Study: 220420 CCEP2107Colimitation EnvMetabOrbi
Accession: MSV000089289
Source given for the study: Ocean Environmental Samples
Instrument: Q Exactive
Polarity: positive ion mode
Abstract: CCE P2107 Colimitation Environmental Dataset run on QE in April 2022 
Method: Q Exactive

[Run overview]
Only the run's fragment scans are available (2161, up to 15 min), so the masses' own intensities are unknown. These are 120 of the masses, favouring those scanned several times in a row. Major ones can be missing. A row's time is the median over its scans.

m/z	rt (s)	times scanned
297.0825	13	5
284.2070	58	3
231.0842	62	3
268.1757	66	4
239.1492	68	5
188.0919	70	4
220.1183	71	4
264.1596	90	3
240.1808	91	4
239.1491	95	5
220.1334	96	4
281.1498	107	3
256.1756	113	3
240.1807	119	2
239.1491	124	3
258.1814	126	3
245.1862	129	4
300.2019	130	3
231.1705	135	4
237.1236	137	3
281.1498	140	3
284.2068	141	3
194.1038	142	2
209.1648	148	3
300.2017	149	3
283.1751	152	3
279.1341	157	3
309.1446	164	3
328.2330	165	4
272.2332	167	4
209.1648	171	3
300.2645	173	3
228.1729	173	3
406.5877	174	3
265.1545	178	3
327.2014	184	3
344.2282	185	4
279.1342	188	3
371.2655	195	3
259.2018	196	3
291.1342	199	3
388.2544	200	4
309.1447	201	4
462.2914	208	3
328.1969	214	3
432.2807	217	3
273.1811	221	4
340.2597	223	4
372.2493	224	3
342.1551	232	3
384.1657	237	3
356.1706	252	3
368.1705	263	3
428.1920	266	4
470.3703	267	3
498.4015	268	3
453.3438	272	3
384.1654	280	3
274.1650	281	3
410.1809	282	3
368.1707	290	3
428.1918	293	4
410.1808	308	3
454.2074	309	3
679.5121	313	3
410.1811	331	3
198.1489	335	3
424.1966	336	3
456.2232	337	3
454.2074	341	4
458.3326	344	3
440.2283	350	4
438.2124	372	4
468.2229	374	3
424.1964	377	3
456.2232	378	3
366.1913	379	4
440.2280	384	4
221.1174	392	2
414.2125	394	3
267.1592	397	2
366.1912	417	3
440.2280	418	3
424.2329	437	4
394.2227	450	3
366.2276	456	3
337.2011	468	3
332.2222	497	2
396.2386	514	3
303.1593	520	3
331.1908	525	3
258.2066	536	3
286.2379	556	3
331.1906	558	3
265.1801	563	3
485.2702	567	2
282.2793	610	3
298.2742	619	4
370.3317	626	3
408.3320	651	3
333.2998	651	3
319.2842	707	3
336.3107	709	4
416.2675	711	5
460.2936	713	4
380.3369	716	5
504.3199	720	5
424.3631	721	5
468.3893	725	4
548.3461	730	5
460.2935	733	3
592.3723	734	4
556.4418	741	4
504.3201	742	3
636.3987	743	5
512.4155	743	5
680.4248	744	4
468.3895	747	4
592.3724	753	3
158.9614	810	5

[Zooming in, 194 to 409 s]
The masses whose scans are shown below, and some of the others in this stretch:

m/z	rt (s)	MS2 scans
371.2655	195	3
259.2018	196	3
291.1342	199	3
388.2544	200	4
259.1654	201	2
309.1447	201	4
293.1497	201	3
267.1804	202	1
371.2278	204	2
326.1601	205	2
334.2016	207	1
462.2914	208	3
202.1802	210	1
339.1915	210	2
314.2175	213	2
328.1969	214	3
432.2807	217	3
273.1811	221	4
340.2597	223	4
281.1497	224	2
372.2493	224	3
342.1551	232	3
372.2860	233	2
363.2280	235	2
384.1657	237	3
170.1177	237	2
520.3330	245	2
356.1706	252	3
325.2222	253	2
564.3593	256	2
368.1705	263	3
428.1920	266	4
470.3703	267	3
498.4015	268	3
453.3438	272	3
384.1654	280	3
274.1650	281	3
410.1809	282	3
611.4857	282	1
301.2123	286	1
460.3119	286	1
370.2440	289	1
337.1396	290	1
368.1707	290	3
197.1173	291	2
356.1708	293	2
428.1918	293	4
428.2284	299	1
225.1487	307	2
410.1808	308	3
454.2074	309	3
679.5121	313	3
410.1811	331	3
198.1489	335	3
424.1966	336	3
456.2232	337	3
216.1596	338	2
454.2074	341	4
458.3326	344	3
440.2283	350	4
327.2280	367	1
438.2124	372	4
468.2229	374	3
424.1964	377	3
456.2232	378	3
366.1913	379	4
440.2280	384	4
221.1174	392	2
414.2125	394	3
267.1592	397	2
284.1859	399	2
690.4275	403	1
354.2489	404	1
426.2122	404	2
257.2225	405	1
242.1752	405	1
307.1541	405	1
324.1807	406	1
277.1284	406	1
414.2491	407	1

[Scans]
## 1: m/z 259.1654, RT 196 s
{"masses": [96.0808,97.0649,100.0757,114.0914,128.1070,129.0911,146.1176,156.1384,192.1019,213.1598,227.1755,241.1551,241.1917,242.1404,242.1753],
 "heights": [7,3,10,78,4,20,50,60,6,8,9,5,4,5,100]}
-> C12H23N2O4+; most likely C12H22N2O4 as [M+H]+. No structure assigned.
Peaks:
- 241.1551 C12H21N2O3+ (loss of H2O)
- 213.1598 C11H21N2O2+ (loss of CH2O2)
- 192.1019 C11H14NO2+
- 156.1384 C9H18NO+
- 146.1176 C7H16NO2+
- 129.0911 C7H13O2+
- 114.0914 C6H12NO+
- 100.0757 C5H10NO+
- 96.0808 C6H10N+

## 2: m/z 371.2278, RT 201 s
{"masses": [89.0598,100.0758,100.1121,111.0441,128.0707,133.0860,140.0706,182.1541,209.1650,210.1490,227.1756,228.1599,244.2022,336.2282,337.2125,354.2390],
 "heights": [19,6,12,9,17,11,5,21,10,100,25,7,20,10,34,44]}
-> Ion formula C16H35O9+; adduct and structure open. Some main peaks are unassigned, so the spectrum may be mixed.

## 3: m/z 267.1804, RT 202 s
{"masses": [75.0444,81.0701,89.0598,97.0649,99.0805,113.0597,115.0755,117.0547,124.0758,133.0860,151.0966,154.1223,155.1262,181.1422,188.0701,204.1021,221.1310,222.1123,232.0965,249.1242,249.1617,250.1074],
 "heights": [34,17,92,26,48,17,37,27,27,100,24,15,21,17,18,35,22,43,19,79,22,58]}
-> Low-mass fragments fit 154.1223 C9H16NO+, 151.0966 C6H15O4+, 133.0860 C6H13O3+, 124.0758 C7H10NO+, 89.0598 C4H9O2+, 75.0444 C3H7O2+. Possible markers: 133.0860 (polyethylene glycol unit), 89.0598 (polyethylene glycol unit). No confident formula. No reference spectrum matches.

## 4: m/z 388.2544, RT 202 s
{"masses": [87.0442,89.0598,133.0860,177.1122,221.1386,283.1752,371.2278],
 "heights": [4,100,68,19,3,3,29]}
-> Octaethylene glycol, OCCOCCOCCOCCOCCOCCOCCOCCO; C16H34O9, [M+NH4]+. No standard was run. Likely class: Organooxygen compounds.
Ranked candidates for C16H34O9 [M+NH4]+:
- Octaethylene glycol, OCCOCCOCCOCCOCCOCCOCCOCCO 92%
- none of these 8%
Peaks:
- 371.2278 C16H35O9+ (loss of NH3)
- 177.1122 C8H17O4+ from *CCOCCOCCOCCO
- 133.0860 C6H13O3+ from *CCOCCOCCO
- 89.0598 C4H9O2+ from *CCOCCO
- 87.0442 C4H7O2+

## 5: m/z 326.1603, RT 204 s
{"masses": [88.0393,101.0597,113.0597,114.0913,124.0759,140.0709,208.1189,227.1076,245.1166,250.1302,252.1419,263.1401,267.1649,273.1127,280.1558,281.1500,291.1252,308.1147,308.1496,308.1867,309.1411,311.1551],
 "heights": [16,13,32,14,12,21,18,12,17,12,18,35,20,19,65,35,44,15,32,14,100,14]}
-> Best ion formula, uncertain: C16H24NO6+.

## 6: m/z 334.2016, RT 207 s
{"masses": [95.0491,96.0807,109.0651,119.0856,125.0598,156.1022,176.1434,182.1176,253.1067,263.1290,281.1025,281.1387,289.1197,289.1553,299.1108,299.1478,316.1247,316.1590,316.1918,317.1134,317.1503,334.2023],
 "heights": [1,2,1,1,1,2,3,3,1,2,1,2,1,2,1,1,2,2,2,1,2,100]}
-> C19H28NO4+; most likely C19H27NO4 as [M+H]+. No structure assigned.
Peaks:
- 334.2023 precursor
- 316.1918 C19H26NO3+ (loss of H2O)
- 263.1290 C15H19O4+ (loss of C4H9N)
- 182.1176 C10H16NO2+
- 176.1434 C12H18N+
- 156.1022 C8H14NO2+
- 125.0598 C7H9O2+
- 119.0856 C9H11+
- 109.0651 C7H9O+
- 96.0807 C6H10N+
- 95.0491 C6H7O+

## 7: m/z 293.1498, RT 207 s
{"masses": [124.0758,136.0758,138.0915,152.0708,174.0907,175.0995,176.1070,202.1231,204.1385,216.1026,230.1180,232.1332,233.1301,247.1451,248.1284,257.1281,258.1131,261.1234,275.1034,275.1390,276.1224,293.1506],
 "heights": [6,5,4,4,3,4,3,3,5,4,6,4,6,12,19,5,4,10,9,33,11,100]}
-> C15H21N2O4+; most likely C15H20N2O4 as [M+H]+. No structure assigned.
Ranked candidates for C15H20N2O4 [M+H]+:
- Bripiodionen, CC(C)C1OC(=C2C(=O)C(CC(N)=O)N=C2O)C=CC1C 6%
- Epiderstatin, CC1CC(C)C(O)=NC1=CC(=O)CC1CC(=O)N=C(O)C1 5%
- none of these 89%
Peaks:
- 293.1506 precursor
- 276.1224 C15H18NO4+ (loss of NH3)
- 275.1390 C15H19N2O3+ (loss of H2O)
- 261.1234 C14H17N2O3+ (loss of CH4O)
- 258.1131 C15H16NO3+ (loss of H2O + NH3)
- 257.1281 C15H17N2O2+ (loss of 2 H2O)
- 248.1284 C14H18NO3+ (loss of CH3NO)
- 247.1451 C14H19N2O2+ (loss of CH2O2)
- 232.1332 C14H18NO2+ (loss of CH3NO2)
- 230.1180 C14H16NO2+ (loss of CH5NO2)
- 216.1026 C13H14NO2+ (loss of C2H7NO2)
- 204.1385 C13H18NO+ (loss of C2H3NO3)
- 202.1231 C13H16NO+ (loss of C2H5NO3)
- 176.1070 C11H14NO+
- 175.0995 C11H13NO+•
- 174.0907 C11H12NO+
- 152.0708 C8H10NO2+
- 138.0915 C8H12NO+
- 136.0758 C8H10NO+
- 124.0758 C7H10NO+

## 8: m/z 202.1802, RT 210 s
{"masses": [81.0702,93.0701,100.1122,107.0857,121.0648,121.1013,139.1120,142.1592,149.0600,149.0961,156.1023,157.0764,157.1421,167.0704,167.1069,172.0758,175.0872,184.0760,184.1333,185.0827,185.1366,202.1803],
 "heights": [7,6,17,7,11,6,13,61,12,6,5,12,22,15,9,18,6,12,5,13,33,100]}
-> Best ion formula, uncertain: C11H24NO2+.

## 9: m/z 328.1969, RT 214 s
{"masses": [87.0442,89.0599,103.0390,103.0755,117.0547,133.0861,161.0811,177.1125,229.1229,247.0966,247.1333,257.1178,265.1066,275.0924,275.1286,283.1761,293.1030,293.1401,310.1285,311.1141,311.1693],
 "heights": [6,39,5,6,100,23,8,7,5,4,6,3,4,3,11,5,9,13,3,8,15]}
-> Tentatively COC(=O)COCCOCCOCCOCCOCCO or a related isomer (C13H26O8, [M+NH4]+).
Ranked candidates for C13H26O8 [M+NH4]+:
- COC(=O)COCCOCCOCCOCCOCCO 24%
- none of these 76%
Peaks:
- 283.1761 C12H27O7+ (loss of CH3NO)
- 177.1125 C8H17O4+
- 161.0811 C7H13O4+
- 133.0861 C6H13O3+
- 117.0547 C5H9O3+
- 103.0755 C5H11O2+
- 103.0390 C4H7O3+
- 89.0599 C4H9O2+
- 87.0442 C4H7O2+

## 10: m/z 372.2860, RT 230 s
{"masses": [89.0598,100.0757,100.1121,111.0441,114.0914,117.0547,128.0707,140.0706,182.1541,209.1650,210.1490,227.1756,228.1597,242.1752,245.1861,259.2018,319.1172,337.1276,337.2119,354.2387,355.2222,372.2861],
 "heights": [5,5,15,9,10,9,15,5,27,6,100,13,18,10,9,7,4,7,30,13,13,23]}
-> Best ion formula, uncertain: C19H38N3O4+.
Peaks:
- 372.2861 precursor
- 259.2018 C13H27N2O3+
- 245.1861 C12H25N2O3+
- 242.1752 C13H24NO3+
- 228.1597 C12H22NO3+
- 227.1756 C12H23N2O2+
- 210.1490 C12H20NO2+
- 209.1650 C12H21N2O+
- 182.1541 C11H20NO+
- 140.0706 C7H10NO2+
- 128.0707 C6H10NO2+
- 117.0547 C5H9O3+
- 114.0914 C6H12NO+
- 111.0441 C6H7O2+
- 100.1121 C6H14N+
- 100.0757 C5H10NO+

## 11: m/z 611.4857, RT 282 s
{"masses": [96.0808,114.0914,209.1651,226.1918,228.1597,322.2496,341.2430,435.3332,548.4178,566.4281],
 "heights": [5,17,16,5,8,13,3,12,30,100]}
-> Precursor loses C2H7N to 566.4281. Low-mass fragments fit 114.0914 C6H12NO+, 96.0808 C6H10N+. No confident formula. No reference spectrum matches.

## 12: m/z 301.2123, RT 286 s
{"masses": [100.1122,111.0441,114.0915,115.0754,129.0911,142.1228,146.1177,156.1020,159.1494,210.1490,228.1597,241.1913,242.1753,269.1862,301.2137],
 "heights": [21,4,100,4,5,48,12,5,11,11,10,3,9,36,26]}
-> C15H29N2O4+; most likely C15H28N2O4 as [M+H]+. No structure assigned.
Peaks:
- 301.2137 precursor
- 269.1862 C14H25N2O3+ (loss of CH4O)
- 242.1753 C13H24NO3+ (loss of C2H5NO)
- 228.1597 C12H22NO3+ (loss of C3H7NO)
- 210.1490 C12H20NO2+ (loss of C3H9NO2)
- 159.1494 C8H19N2O+
- 156.1020 C8H14NO2+
- 146.1177 C7H16NO2+
- 142.1228 C8H16NO+
- 129.0911 C7H13O2+
- 114.0915 C6H12NO+
- 111.0441 C6H7O2+
- 100.1122 C6H14N+

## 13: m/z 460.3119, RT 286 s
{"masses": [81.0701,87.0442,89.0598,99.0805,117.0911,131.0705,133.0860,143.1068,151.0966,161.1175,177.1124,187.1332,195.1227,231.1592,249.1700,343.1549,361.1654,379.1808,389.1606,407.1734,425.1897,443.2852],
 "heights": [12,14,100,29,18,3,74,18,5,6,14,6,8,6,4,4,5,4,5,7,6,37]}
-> C20H46NO10+; most likely C20H42O10 as [M+NH4]+. No structure assigned. Likely class: Organooxygen compounds.
Peaks:
- 443.2852 C20H43O10+ (loss of NH3)
- 249.1700 C12H25O5+
- 231.1592 C12H23O4+
- 195.1227 C8H19O5+
- 187.1332 C10H19O3+
- 177.1124 C8H17O4+
- 161.1175 C8H17O3+
- 151.0966 C6H15O4+
- 143.1068 C8H15O2+
- 133.0860 C6H13O3+
- 117.0911 C6H13O2+
- 99.0805 C6H11O+
- 89.0598 C4H9O2+
- 87.0442 C4H7O2+
- 81.0701 C6H9+

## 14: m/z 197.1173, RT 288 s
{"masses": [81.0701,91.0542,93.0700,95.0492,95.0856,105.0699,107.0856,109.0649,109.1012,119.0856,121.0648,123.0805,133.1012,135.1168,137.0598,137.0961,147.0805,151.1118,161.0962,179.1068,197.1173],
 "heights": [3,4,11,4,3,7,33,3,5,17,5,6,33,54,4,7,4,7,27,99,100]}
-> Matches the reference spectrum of Loliolide. Formula C11H16O3, ion [M+H]+, structure CC1(C)CC(O)CC2(C)OC(=O)C=C12.
Peaks:
- 197.1173 precursor
- 179.1068 C11H15O2+ (loss of H2O)
- 161.0962 C11H13O+ (loss of 2 H2O)
- 151.1118 C10H15O+ (loss of CH2O2)
- 137.0961 C9H13O+ (loss of C2H4O2)
- 137.0598 C8H9O2+ (loss of C3H8O)
- 135.1168 C10H15+ (loss of CH2O3)
- 133.1012 C10H13+ (loss of CH2O2 + H2O)
- 123.0805 C8H11O+ (loss of C3H6O2)
- 121.0648 C8H9O+ (loss of C3H8O2)
- 119.0856 C9H11+ (loss of C2H6O3)
- 109.1012 C8H13+ (loss of C3H4O3)
- 109.0649 C7H9O+ (loss of C4H8O2)
- 107.0856 C8H11+ (loss of C3H6O3)
- 105.0699 C8H9+ (loss of C3H8O3)
- 95.0856 C7H11+
- 95.0492 C6H7O+
- 93.0700 C7H9+
- 91.0542 C7H7+
- 81.0701 C6H9+

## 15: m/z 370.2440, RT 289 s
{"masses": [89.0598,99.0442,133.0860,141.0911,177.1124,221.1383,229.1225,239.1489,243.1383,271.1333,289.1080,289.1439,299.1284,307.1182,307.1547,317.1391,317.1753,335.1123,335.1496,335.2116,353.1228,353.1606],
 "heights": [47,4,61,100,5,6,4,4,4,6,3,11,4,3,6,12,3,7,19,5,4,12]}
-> C16H36NO8+; most likely C16H32O8 as [M+NH4]+. No structure assigned.
Peaks:
- 221.1383 C10H21O5+
- 177.1124 C8H17O4+
- 141.0911 C8H13O2+
- 133.0860 C6H13O3+
- 99.0442 C5H7O2+
- 89.0598 C4H9O2+

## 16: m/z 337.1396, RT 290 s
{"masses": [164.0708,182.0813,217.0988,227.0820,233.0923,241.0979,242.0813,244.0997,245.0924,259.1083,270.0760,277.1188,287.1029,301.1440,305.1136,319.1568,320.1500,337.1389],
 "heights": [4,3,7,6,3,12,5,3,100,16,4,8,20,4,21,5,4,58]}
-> Ion formula C16H21N2O6+; adduct and structure open.
Peaks:
- 337.1389 precursor
- 305.1136 C15H17N2O5+ (loss of CH4O)
- 287.1029 C15H15N2O4+
- 277.1188 C14H17N2O4+ (loss of C2H4O2)
- 259.1083 C14H15N2O3+ (loss of C2H6O3)
- 245.0924 C13H13N2O3+ (loss of C3H8O3)
- 242.0813 C14H12NO3+
- 241.0979 C14H13N2O2+
- 227.0820 C13H11N2O2+
- 164.0708 C9H10NO2+

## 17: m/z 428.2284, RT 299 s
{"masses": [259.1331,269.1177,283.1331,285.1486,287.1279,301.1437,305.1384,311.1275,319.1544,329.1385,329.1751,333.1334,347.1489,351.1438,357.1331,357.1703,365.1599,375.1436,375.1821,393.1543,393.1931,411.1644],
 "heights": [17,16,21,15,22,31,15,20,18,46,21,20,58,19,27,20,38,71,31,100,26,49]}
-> C21H34NO8+; most likely C21H30O8 as [M+NH4]+. No structure assigned.
Peaks:
- 365.1599 C19H25O7+
- 357.1703 C21H25O5+
- 351.1438 C18H23O7+
- 347.1489 C19H23O6+
- 333.1334 C18H21O6+
- 329.1751 C20H25O4+
- 329.1385 C19H21O5+
- 319.1544 C18H23O5+
- 311.1275 C19H19O4+
- 301.1437 C18H21O4+
- 285.1486 C18H21O3+
- 283.1331 C18H19O3+

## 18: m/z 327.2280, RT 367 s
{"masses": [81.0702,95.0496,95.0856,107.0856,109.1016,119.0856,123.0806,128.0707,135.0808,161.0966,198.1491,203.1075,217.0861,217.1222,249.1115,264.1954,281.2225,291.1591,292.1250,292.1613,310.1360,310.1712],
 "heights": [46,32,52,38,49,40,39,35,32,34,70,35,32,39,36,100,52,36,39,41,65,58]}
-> Best ion formula, uncertain: C17H31N2O4+.
Peaks:
- 281.2225 C16H29N2O2+ (loss of CH2O2)
- 264.1954 C16H26NO2+ (loss of CH5NO2)
- 217.1222 C14H17O2+
- 198.1491 C11H20NO2+
- 161.0966 C11H13O+
- 135.0808 C9H11O+
- 128.0707 C6H10NO2+
- 123.0806 C8H11O+
- 119.0856 C9H11+
- 109.1016 C8H13+
- 107.0856 C8H11+
- 95.0856 C7H11+
- 95.0496 C6H7O+
- 81.0702 C6H9+

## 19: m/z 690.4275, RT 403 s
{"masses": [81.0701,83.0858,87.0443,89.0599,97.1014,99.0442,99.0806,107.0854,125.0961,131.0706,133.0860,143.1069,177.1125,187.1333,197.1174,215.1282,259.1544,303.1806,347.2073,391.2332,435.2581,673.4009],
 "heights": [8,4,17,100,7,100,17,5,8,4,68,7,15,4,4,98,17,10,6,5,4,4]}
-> C31H64NO15+; most likely C31H60O15 as [M+NH4]+. No structure assigned.
Ranked candidates for C31H60O15 [M+NH4]+:
- C#CCOCCOCCOCCOCCOCCOCCOCCOCCOCCOCCOCCOCCOCCOCCO 18%
- C=CC(=O)OCCOCCOCCOCCOCCOCCOCCOCCOCCOCCOCCOCCOCCOCC 6%
- none of these 76%
Peaks:
- 347.2073 C17H31O7+
- 303.1806 C15H27O6+
- 259.1544 C13H23O5+
- 215.1282 C11H19O4+
- 177.1125 C8H17O4+
- 143.1069 C8H15O2+
- 133.0860 C6H13O3+
- 131.0706 C6H11O3+
- 125.0961 C8H13O+
- 107.0854 C8H11+
- 99.0806 C6H11O+
- 99.0442 C5H7O2+
- 97.1014 C7H13+
- 89.0599 C4H9O2+
- 87.0443 C4H7O2+
- 83.0858 C6H11+
- 81.0701 C6H9+

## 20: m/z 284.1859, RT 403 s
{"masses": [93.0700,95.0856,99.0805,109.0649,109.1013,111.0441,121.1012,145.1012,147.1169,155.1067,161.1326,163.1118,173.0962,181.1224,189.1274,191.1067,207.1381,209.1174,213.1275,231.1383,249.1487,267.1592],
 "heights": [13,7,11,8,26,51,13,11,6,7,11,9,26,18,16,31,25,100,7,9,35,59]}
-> C15H26NO4+; most likely C15H22O4 as [M+NH4]+. No structure assigned.
Peaks:
- 267.1592 C15H23O4+ (loss of NH3)
- 249.1487 C15H21O3+ (loss of H2O + NH3)
- 231.1383 C15H19O2+ (loss of 2 H2O + NH3)
- 213.1275 C15H17O+
- 209.1174 C12H17O3+ (loss of C3H9NO)
- 207.1381 C13H19O2+ (loss of C2H7NO2)
- 191.1067 C12H15O2+
- 189.1274 C13H17O+
- 181.1224 C11H17O2+
- 173.0962 C12H13O+
- 163.1118 C11H15O+
- 161.1326 C12H17+
- 155.1067 C9H15O2+
- 147.1169 C11H15+
- 145.1012 C11H13+
- 121.1012 C9H13+
- 111.0441 C6H7O2+
- 109.1013 C8H13+
- 109.0649 C7H9O+
- 99.0805 C6H11O+
- 95.0856 C7H11+
- 93.0700 C7H9+

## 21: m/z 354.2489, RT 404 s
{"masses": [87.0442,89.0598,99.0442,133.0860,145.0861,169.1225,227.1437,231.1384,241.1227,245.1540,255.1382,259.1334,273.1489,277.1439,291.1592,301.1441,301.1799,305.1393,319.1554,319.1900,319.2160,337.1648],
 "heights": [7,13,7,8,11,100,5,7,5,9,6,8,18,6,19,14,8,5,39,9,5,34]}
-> C16H36NO7+; most likely C16H32O7 as [M+NH4]+. No structure assigned.
Peaks:
- 169.1225 C10H17O2+
- 145.0861 C7H13O3+
- 133.0860 C6H13O3+
- 99.0442 C5H7O2+
- 89.0598 C4H9O2+
- 87.0442 C4H7O2+

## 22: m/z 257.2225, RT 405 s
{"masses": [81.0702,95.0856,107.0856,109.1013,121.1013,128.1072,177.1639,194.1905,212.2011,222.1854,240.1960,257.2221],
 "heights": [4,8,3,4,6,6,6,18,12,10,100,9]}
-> C14H29N2O2+; most likely C14H28N2O2 as [M+H]+. No structure assigned. Likely class: Fatty Acyls.
Ranked candidates:
- tetradecanediamide, NC(=O)CCCCCCCCCCCCC(N)=O as [M+H]+ 44%
- 13-cyanotridecanoic acid, N#CCCCCCCCCCCCCC(=O)O as [M+NH4]+ 7%
- none of these 49%
Peaks:
- 257.2221 precursor
- 240.1960 C14H26NO2+ (loss of NH3)
- 222.1854 C14H24NO+ (loss of H2O + NH3)
- 212.2011 C13H26NO+ (loss of CH3NO)
- 194.1905 C13H24N+ (loss of CH5NO2)
- 177.1639 C13H21+
- 128.1072 C7H14NO+
- 121.1013 C9H13+
- 95.0856 C7H11+

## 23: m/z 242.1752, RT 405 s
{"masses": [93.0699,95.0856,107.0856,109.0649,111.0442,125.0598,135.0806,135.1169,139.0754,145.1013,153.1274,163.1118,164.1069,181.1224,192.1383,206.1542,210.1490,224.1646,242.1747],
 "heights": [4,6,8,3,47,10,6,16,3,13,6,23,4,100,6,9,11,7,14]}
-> Ion formula C13H24NO3+; adduct and structure open.
Peaks:
- 242.1747 precursor
- 224.1646 C13H22NO2+ (loss of H2O)
- 210.1490 C12H20NO2+ (loss of CH4O)
- 206.1542 C13H20NO+ (loss of 2 H2O)
- 192.1383 C12H18NO+
- 181.1224 C11H17O2+ (loss of C2H7NO)
- 164.1069 C10H14NO+
- 163.1118 C11H15O+
- 153.1274 C10H17O+ (loss of C3H7NO2)
- 145.1013 C11H13+
- 135.1169 C10H15+
- 125.0598 C7H9O2+
- 111.0442 C6H7O2+
- 107.0856 C8H11+
- 95.0856 C7H11+

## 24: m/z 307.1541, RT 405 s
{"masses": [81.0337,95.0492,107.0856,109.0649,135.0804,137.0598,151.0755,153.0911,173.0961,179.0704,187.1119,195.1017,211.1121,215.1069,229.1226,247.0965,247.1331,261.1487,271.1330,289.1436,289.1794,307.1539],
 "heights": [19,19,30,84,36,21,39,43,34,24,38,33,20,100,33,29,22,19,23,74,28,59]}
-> Ion formula C17H23O5+; adduct and structure open.
Peaks:
- 307.1539 precursor
- 289.1436 C17H21O4+ (loss of H2O)
- 271.1330 C17H19O3+ (loss of 2 H2O)
- 261.1487 C16H21O3+ (loss of CH2O2)
- 247.1331 C15H19O3+ (loss of C2H4O2)
- 247.0965 C14H15O4+ (loss of C3H8O)
- 229.1226 C15H17O2+ (loss of C2H6O3)
- 215.1069 C14H15O2+ (loss of C3H8O3)
- 211.1121 C15H15O+
- 195.1017 C11H15O3+
- 187.1119 C13H15O+
- 179.0704 C10H11O3+
- 173.0961 C12H13O+
- 153.0911 C9H13O2+
- 151.0755 C9H11O2+
- 137.0598 C8H9O2+
- 135.0804 C9H11O+
- 109.0649 C7H9O+
- 107.0856 C8H11+
- 95.0492 C6H7O+
- 81.0337 C5H5O+

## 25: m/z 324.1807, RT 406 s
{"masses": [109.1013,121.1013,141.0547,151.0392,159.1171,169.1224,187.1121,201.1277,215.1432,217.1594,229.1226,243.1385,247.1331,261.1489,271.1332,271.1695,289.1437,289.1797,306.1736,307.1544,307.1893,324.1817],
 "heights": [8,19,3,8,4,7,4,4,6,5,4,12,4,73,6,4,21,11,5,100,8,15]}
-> C17H26NO5+; most likely C17H22O5 as [M+NH4]+. No structure assigned.
Peaks:
- 324.1817 precursor
- 307.1544 C17H23O5+ (loss of NH3)
- 289.1437 C17H21O4+ (loss of H2O + NH3)
- 271.1332 C17H19O3+ (loss of 2 H2O + NH3)
- 261.1489 C16H21O3+ (loss of CH5NO2)
- 243.1385 C16H19O2+
- 229.1226 C15H17O2+
- 217.1594 C15H21O+
- 215.1432 C15H19O+
- 169.1224 C10H17O2+
- 151.0392 C8H7O3+
- 121.1013 C9H13+
- 109.1013 C8H13+

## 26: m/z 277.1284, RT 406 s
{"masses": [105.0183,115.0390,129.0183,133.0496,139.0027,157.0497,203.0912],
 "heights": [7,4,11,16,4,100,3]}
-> Neutral formula C12H20O7 ([M+H]+); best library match Triethyl citrate, SMILES O=C(CC(O)(CC(=O)OCC)C(=O)OCC)OCC.
Peaks:
- 203.0912 C9H15O5+ (loss of C3H6O2)
- 157.0497 C7H9O4+
- 133.0496 C5H9O4+
- 129.0183 C5H5O4+
- 115.0390 C5H7O3+
- 105.0183 C3H5O4+

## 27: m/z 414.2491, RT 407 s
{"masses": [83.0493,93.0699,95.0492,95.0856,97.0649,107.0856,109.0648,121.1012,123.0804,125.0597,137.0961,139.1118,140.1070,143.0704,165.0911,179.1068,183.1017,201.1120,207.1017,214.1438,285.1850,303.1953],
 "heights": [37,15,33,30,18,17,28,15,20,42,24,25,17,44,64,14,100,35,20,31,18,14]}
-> C21H36NO7+; most likely C21H35NO7 as [M+H]+. No structure assigned.
Peaks:
- 303.1953 C19H27O3+
- 285.1850 C19H25O2+
- 214.1438 C11H20NO3+
- 207.1017 C12H15O3+
- 201.1120 C10H17O4+
- 183.1017 C10H15O3+
- 179.1068 C11H15O2+
- 165.0911 C10H13O2+
- 143.0704 C7H11O3+
- 140.1070 C8H14NO+
- 139.1118 C9H15O+
- 137.0961 C9H13O+
- 125.0597 C7H9O2+
- 123.0804 C8H11O+
- 121.1012 C9H13+
- 109.0648 C7H9O+
- 107.0856 C8H11+
- 97.0649 C6H9O+
- 95.0856 C7H11+
- 95.0492 C6H7O+
- 93.0699 C7H9+
- 83.0493 C5H7O+

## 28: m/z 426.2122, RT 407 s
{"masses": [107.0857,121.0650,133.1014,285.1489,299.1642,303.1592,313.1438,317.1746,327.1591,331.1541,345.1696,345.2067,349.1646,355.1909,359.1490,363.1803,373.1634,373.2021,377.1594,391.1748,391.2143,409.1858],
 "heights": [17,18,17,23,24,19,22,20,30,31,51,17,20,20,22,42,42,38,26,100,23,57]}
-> C21H32NO8+; most likely C21H28O8 as [M+NH4]+. No structure assigned.
Peaks:
- 409.1858 C21H29O8+ (loss of NH3)
- 391.1748 C21H27O7+ (loss of H2O + NH3)
- 377.1594 C20H25O7+
- 363.1803 C20H27O6+ (loss of CH5NO2)
- 359.1490 C20H23O6+
- 349.1646 C19H25O6+ (loss of C2H7NO2)
- 345.1696 C20H25O5+
- 331.1541 C19H23O5+
- 327.1591 C20H23O4+
- 317.1746 C19H25O4+
- 313.1438 C19H21O4+
- 303.1592 C18H23O4+
- 299.1642 C19H23O3+
- 285.1489 C18H21O3+
- 133.1014 C10H13+
- 121.0650 C8H9O+
- 107.0857 C8H11+

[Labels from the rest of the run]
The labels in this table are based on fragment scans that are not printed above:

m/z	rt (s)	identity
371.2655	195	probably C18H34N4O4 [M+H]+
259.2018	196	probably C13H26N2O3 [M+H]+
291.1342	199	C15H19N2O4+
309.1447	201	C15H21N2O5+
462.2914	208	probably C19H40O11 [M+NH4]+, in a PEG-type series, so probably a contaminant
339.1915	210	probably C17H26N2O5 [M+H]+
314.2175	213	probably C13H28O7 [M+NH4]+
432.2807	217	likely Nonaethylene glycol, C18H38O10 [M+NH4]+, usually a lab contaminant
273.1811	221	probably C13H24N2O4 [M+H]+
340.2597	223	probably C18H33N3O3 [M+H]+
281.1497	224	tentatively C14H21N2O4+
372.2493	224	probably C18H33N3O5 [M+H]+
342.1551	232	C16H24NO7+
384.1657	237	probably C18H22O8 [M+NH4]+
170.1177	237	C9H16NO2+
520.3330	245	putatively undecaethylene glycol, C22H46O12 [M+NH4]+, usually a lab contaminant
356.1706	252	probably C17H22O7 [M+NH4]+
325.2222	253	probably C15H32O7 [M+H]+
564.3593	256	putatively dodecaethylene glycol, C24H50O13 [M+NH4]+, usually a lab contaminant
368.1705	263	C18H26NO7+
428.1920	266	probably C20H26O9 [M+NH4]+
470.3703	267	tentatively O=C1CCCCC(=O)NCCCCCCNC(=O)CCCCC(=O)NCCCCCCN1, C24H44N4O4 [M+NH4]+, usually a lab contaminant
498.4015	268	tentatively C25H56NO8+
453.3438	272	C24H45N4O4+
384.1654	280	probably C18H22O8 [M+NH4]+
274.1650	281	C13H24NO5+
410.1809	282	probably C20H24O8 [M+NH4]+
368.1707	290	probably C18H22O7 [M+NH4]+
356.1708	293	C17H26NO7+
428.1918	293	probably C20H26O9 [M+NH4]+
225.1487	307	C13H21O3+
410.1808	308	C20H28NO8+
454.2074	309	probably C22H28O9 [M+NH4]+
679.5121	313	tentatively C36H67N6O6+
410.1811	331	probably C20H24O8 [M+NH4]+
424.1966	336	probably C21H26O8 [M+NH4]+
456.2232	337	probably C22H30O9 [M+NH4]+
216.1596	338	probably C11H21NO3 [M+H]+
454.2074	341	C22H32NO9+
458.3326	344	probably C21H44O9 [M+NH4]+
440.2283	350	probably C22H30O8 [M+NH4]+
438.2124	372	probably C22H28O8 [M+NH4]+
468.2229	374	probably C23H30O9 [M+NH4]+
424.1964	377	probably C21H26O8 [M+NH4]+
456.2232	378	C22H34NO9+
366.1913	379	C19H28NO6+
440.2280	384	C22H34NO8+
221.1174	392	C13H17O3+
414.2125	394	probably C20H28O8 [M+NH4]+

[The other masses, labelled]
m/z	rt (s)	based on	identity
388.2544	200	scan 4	Octaethylene glycol, C16H34O9 [M+NH4]+, usually a lab contaminant
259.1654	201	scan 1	probably C12H22N2O4 [M+H]+
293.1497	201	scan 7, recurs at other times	probably C15H20N2O4 [M+H]+ (perhaps background, or a peak's tail)
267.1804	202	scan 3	unknown
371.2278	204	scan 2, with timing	probably [M+H]+ of the molecule that gives 388.2544 (Octaethylene glycol), usually a lab contaminant
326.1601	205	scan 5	tentatively C16H24NO6+
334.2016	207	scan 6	probably C19H27NO4 [M+H]+
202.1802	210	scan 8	tentatively C11H24NO2+
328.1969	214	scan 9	tentatively COC(=O)COCCOCCOCCOCCOCCO or an isomer, C13H26O8 [M+NH4]+, usually a lab contaminant
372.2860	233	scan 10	tentatively C19H38N3O4+
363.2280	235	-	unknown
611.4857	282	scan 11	unknown
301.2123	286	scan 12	probably C15H28N2O4 [M+H]+
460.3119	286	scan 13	probably C20H42O10 [M+NH4]+, in a PEG-type series, so probably a contaminant
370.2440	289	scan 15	probably C16H32O8 [M+NH4]+
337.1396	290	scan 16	C16H21N2O6+
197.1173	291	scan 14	putatively Loliolide, C11H16O3 [M+H]+
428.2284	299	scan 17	probably C21H30O8 [M+NH4]+
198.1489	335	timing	probably [M+H-H2O]+ of the molecule that gives 216.1596 (C11H21NO3)
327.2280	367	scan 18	tentatively C17H31N2O4+
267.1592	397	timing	probably [M+H]+ of the molecule that gives 284.1859 (C15H22O4)
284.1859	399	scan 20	probably C15H22O4 [M+NH4]+
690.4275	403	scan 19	probably C31H60O15 [M+NH4]+, in a PEG-type series, so probably a contaminant
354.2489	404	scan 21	probably C16H32O7 [M+NH4]+
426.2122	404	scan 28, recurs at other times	probably C21H28O8 [M+NH4]+ (perhaps background, or a peak's tail)
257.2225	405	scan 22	probably C14H28N2O2 [M+H]+
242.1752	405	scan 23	C13H24NO3+
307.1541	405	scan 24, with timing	probably [M+H]+ of the molecule that gives 324.1807 (C17H22O5)
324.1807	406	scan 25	probably C17H22O5 [M+NH4]+
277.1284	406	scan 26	putatively Triethyl citrate, C12H20O7 [M+H]+, usually a lab contaminant
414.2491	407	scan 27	probably C21H35NO7 [M+H]+

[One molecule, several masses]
- At 200 s, 2 masses probably come from one molecule, Octaethylene glycol (C16H34O9), usually a lab contaminant: 388.2544 [M+NH4]+ and 371.2278 [M+H]+.
- At 338 s, 2 masses probably come from one molecule, C11H21NO3: 216.1596 [M+H]+ and 198.1489 [M+H-H2O]+.
- At 399 s, 2 masses probably come from one molecule, C15H22O4: 284.1859 [M+NH4]+ and 267.1592 [M+H]+.
- At 406 s, 2 masses probably come from one molecule, C17H22O5: 324.1807 [M+NH4]+ and 307.1541 [M+H]+.